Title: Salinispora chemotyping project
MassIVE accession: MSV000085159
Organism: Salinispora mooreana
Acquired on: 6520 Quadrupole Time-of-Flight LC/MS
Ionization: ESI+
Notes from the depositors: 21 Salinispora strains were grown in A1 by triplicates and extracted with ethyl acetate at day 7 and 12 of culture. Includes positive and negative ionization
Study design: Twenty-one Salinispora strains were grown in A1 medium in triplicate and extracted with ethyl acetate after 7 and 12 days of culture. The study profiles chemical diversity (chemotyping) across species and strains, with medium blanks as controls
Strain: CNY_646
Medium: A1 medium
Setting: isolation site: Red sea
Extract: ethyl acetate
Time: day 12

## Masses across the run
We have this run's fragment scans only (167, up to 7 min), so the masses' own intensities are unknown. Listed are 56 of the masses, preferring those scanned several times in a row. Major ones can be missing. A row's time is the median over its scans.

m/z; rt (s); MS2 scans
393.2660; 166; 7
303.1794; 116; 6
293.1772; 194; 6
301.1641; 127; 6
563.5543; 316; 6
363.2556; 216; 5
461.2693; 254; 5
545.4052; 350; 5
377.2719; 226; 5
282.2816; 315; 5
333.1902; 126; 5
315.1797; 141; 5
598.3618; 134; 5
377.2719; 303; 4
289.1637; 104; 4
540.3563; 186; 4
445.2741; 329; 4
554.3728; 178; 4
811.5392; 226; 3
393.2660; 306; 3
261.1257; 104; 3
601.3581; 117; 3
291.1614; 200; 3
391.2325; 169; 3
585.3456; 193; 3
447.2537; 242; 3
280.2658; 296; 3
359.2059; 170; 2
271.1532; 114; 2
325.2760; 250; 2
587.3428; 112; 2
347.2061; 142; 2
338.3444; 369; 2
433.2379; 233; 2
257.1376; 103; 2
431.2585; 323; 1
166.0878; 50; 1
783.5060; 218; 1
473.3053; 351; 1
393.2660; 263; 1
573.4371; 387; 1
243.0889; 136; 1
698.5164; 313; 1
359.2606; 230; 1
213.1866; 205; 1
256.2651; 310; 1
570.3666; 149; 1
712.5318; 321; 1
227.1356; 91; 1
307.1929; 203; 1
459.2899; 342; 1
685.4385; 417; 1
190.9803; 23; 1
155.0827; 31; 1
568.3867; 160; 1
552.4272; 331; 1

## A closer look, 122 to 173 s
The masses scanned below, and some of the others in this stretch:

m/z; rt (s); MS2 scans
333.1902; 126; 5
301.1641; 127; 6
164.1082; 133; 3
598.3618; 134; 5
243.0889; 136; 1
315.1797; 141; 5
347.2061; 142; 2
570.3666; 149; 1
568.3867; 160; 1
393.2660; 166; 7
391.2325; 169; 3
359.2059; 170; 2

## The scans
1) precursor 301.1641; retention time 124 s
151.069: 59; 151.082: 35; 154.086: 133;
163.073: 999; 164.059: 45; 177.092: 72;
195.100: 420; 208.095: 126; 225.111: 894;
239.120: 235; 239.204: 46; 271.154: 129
Likely formula C11H20N6O4 ([M+H]+, ion C11H21N6O4+).
Peak assignments: 154.086 C8H12NO2+; 163.073 C6H7N6+; 208.095 C9H12N4O2+•; 225.111 C10H15N3O3+•
Structure candidates, most likely first: 0.18 COCNc1nc(N(CO)COC)nc(N(CO)COC)n1 as [M+H-H2O]+; 0.07 COCNc1nc(NC(C)=O)nc(N(COC)COC)n1 as [M+H]+; 0.06 COCN(CO)c1nc(NCO)nc(N(COC)COC)n1 as [M+H-H2O]+; 0.04 COCNc1nc(N(C)COC)nc(N(C=O)COC)n1 as [M+H]+; 0.65 none of these

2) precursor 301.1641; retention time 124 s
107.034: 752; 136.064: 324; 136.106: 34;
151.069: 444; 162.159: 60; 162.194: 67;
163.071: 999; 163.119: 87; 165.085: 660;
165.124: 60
Likely formula C11H20N6O4 ([M+H]+, ion C11H21N6O4+). A better scan would help confirm this.
Peak assignments: 163.119 C5H15N4O2+; 165.124 C6H17N2O3+
Structure candidates, most likely first: 0.15 COCNc1nc(N(CO)COC)nc(N(CO)COC)n1 as [M+H-H2O]+; 0.06 COCNc1nc(NC(C)=O)nc(N(COC)COC)n1 as [M+H]+; 0.05 COCN(CO)c1nc(NCO)nc(N(COC)COC)n1 as [M+H-H2O]+; 0.03 COCNc1nc(N(C)COC)nc(N(C=O)COC)n1 as [M+H]+; 0.71 none of these

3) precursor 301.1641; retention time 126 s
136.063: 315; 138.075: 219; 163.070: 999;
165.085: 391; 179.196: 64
Likely formula C11H20N6O4 ([M+H]+, ion C11H21N6O4+). A better scan would help confirm this.
Peak assignments: 136.063 C7H8N2O+•; 138.075 C4H12NO4+; 163.070 C5H11N2O4+
Structure candidates, most likely first: 0.15 COCNc1nc(N(CO)COC)nc(N(CO)COC)n1 as [M+H-H2O]+; 0.06 COCNc1nc(NC(C)=O)nc(N(COC)COC)n1 as [M+H]+; 0.05 COCN(CO)c1nc(NCO)nc(N(COC)COC)n1 as [M+H-H2O]+; 0.03 COCNc1nc(N(C)COC)nc(N(C=O)COC)n1 as [M+H]+; 0.71 none of these

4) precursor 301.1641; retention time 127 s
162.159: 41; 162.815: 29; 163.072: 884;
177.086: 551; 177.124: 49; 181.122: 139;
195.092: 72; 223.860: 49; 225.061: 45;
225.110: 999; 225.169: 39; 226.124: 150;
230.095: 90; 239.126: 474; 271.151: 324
Likely formula C11H20N6O4 ([M+H]+, ion C11H21N6O4+). A better scan would help confirm this.
Peak assignments: 177.086 C6H13N2O4+; 177.124 C7H17N2O3+; 271.151 C10H19N6O3+

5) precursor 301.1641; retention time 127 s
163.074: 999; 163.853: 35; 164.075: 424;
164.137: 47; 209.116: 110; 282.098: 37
Likely formula C11H20N6O4 ([M+H]+, ion C11H21N6O4+).
Peak assignments: 209.116 C10H15N3O2+•
Structure candidates, most likely first: 0.18 COCNc1nc(N(CO)COC)nc(N(CO)COC)n1 as [M+H-H2O]+; 0.07 COCNc1nc(NC(C)=O)nc(N(COC)COC)n1 as [M+H]+; 0.06 COCN(CO)c1nc(NCO)nc(N(COC)COC)n1 as [M+H-H2O]+; 0.04 COCNc1nc(N(C)COC)nc(N(C=O)COC)n1 as [M+H]+; 0.65 none of these

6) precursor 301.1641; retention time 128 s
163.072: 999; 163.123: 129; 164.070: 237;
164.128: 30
Likely formula C11H20N6O4 ([M+H]+, ion C11H21N6O4+). A better scan would help confirm this.
Structure candidates, most likely first: 0.15 COCNc1nc(N(CO)COC)nc(N(CO)COC)n1 as [M+H-H2O]+; 0.06 COCNc1nc(NC(C)=O)nc(N(COC)COC)n1 as [M+H]+; 0.05 COCN(CO)c1nc(NCO)nc(N(COC)COC)n1 as [M+H-H2O]+; 0.03 COCNc1nc(N(C)COC)nc(N(C=O)COC)n1 as [M+H]+; 0.71 none of these

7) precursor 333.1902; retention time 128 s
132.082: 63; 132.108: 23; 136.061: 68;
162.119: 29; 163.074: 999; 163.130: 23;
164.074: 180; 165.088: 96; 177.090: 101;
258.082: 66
Likely formula C12H24N6O5 ([M+H]+, ion C12H25N6O5+). A better scan would help confirm this.
Structure candidates for C12H24N6O5 [M+H]+, most likely first: 0.42 COCN(COC)c1nc(NCO)nc(N(COC)COC)n1; 0.27 COCNc1nc(N(CO)COC)nc(N(COC)COC)n1; 0.31 none of these

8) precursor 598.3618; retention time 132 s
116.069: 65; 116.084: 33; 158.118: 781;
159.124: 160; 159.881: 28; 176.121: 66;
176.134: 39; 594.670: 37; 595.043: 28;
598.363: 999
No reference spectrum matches. No confident formula. Low-mass fragments fit 158.118 C8H16NO2+, 116.069 C5H10NO2+.

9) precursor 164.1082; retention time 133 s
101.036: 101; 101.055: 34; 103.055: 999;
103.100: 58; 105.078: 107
Ion formula probably C10H14NO+.
Peak assignments: 103.055 C8H7+

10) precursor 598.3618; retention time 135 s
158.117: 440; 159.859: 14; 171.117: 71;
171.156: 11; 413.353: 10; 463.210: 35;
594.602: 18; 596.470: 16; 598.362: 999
Ion formula probably C31H52NO10+.
Peak assignments: 158.117 C8H16NO2+; 171.117 C13H15+; 598.362 precursor
Structure candidates for C31H51NO10 [M+H]+, most likely first: 0.20 CCC1OC(=O)CC(O)C(C)C(OC2OC(C)CC(N(C)C)C2O)C(CC(=O)O)CC(C)C(=O)C=CC2(C)OC2C1C; 0.05 CCC1OC(=O)CC(O)C(C)C(OC2OC(C)CC(N(C)C)C2O)C(CC=O)CC(C)C(=O)C=CC2(C)OC2C1CO; 0.75 none of these

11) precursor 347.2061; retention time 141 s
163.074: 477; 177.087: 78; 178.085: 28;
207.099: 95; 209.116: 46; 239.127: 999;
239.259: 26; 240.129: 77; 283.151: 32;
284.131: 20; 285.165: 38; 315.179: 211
[M+H]+ of C13H26N6O5; best candidate, uncertain: COCNc1nc(N(COC)COC)nc(N(COC)COC)n1. Class: Triazines.
Peak assignments: 163.074 C8H9N3O+•; 207.099 C7H15N2O5+; 239.127 C11H17N3O3+•; 315.179 C12H23N6O4+
Structure candidates for C13H26N6O5 [M+H]+, most likely first: 0.68 COCNc1nc(N(COC)COC)nc(N(COC)COC)n1; 0.32 none of these

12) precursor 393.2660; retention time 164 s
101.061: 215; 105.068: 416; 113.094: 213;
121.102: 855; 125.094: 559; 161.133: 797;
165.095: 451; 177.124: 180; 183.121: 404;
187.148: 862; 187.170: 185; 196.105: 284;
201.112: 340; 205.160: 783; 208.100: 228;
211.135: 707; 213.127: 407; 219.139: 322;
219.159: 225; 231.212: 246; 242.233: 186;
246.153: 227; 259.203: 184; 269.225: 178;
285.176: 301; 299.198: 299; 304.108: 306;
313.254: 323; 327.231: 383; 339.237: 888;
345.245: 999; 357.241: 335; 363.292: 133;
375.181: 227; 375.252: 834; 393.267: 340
Ion formula probably C23H37O5+.

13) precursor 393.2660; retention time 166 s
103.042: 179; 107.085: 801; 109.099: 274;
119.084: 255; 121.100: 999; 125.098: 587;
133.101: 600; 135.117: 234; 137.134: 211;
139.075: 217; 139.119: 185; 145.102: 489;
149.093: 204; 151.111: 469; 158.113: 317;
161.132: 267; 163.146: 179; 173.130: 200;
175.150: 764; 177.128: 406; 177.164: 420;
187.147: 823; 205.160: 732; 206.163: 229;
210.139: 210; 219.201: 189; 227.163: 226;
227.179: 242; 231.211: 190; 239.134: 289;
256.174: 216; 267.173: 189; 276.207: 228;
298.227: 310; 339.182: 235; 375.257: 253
Ion formula probably C23H37O5+.
Peak assignments: 107.085 C8H11+; 119.084 C9H11+; 121.100 C9H13+; 133.101 C10H13+; 135.117 C10H15+; 139.075 C8H11O2+; 145.102 C11H13+; 151.111 C10H15O+; 161.132 C12H17+; 177.128 C12H17O+; 177.164 C13H21+; 187.147 C14H19+; 210.139 C16H18+•; 227.163 C13H23O3+; 227.179 C17H23+; 231.211 C17H27+; 276.207 C18H28O2+•; 298.227 C21H30O+•

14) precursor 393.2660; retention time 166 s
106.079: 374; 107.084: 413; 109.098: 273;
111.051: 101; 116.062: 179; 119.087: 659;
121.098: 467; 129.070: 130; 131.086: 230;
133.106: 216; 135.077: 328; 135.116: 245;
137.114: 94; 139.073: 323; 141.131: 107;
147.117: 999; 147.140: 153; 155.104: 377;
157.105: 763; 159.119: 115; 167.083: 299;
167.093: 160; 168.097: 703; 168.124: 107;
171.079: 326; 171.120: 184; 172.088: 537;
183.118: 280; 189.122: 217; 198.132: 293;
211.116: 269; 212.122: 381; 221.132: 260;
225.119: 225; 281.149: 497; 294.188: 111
Ion formula probably C23H37O5+. Much of the strong signal is not assigned to this ion.

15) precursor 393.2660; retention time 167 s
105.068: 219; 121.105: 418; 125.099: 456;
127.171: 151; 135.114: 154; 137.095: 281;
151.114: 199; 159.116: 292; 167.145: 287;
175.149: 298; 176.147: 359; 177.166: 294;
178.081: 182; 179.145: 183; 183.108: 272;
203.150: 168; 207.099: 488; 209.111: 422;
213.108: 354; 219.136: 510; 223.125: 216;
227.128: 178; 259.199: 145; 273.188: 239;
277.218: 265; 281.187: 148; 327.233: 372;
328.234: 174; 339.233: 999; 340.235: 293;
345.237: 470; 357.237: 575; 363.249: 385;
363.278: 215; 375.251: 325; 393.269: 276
Ion formula probably C23H37O5+. Much of the strong signal is not assigned to this ion.

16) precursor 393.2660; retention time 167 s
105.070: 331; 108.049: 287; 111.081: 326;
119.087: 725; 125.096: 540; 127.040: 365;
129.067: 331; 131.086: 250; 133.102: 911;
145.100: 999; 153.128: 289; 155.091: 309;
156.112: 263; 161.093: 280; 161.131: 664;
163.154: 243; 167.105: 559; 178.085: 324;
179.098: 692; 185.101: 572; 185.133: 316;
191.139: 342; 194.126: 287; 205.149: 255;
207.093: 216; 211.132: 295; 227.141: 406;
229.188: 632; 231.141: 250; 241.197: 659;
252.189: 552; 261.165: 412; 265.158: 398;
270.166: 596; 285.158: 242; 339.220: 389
Ion formula probably C23H37O5+. Much of the strong signal is not assigned to this ion.

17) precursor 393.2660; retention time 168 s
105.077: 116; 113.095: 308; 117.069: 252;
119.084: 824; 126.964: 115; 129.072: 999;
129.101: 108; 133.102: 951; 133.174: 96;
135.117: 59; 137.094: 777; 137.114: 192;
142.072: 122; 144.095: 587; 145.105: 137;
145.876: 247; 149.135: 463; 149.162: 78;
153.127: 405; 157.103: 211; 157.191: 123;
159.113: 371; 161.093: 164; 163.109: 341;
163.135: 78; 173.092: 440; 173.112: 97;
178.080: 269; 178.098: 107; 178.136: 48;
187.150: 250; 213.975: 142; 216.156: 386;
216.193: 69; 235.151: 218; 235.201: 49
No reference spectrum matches. No confident formula. Low-mass fragments fit 135.117 C10H15+, 117.069 C9H9+.

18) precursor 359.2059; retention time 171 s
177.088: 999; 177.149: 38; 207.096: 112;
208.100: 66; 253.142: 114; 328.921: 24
Ion formula C14H27N6O5+; adduct and structure open. Class: Organonitrogen compounds. A better scan would help confirm this.
Peak assignments: 177.088 C7H9N6+

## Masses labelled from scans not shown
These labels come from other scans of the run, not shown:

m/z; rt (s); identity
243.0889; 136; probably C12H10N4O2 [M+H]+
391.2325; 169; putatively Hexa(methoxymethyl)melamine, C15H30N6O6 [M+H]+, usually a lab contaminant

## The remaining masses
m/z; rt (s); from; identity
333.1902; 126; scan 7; probably C12H24N6O5 [M+H]+
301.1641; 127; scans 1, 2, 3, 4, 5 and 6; probably C11H20N6O4 [M+H]+
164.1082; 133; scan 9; tentatively C10H14NO+
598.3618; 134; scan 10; tentatively C31H52NO10+
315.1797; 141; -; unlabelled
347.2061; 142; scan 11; tentatively COCNc1nc(N(COC)COC)nc(N(COC)COC)n1, C13H26N6O5 [M+H]+, usually a lab contaminant
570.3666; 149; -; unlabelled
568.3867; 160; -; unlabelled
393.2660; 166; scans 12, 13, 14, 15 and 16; tentatively C23H37O5+
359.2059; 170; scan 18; probably C14H27N6O5+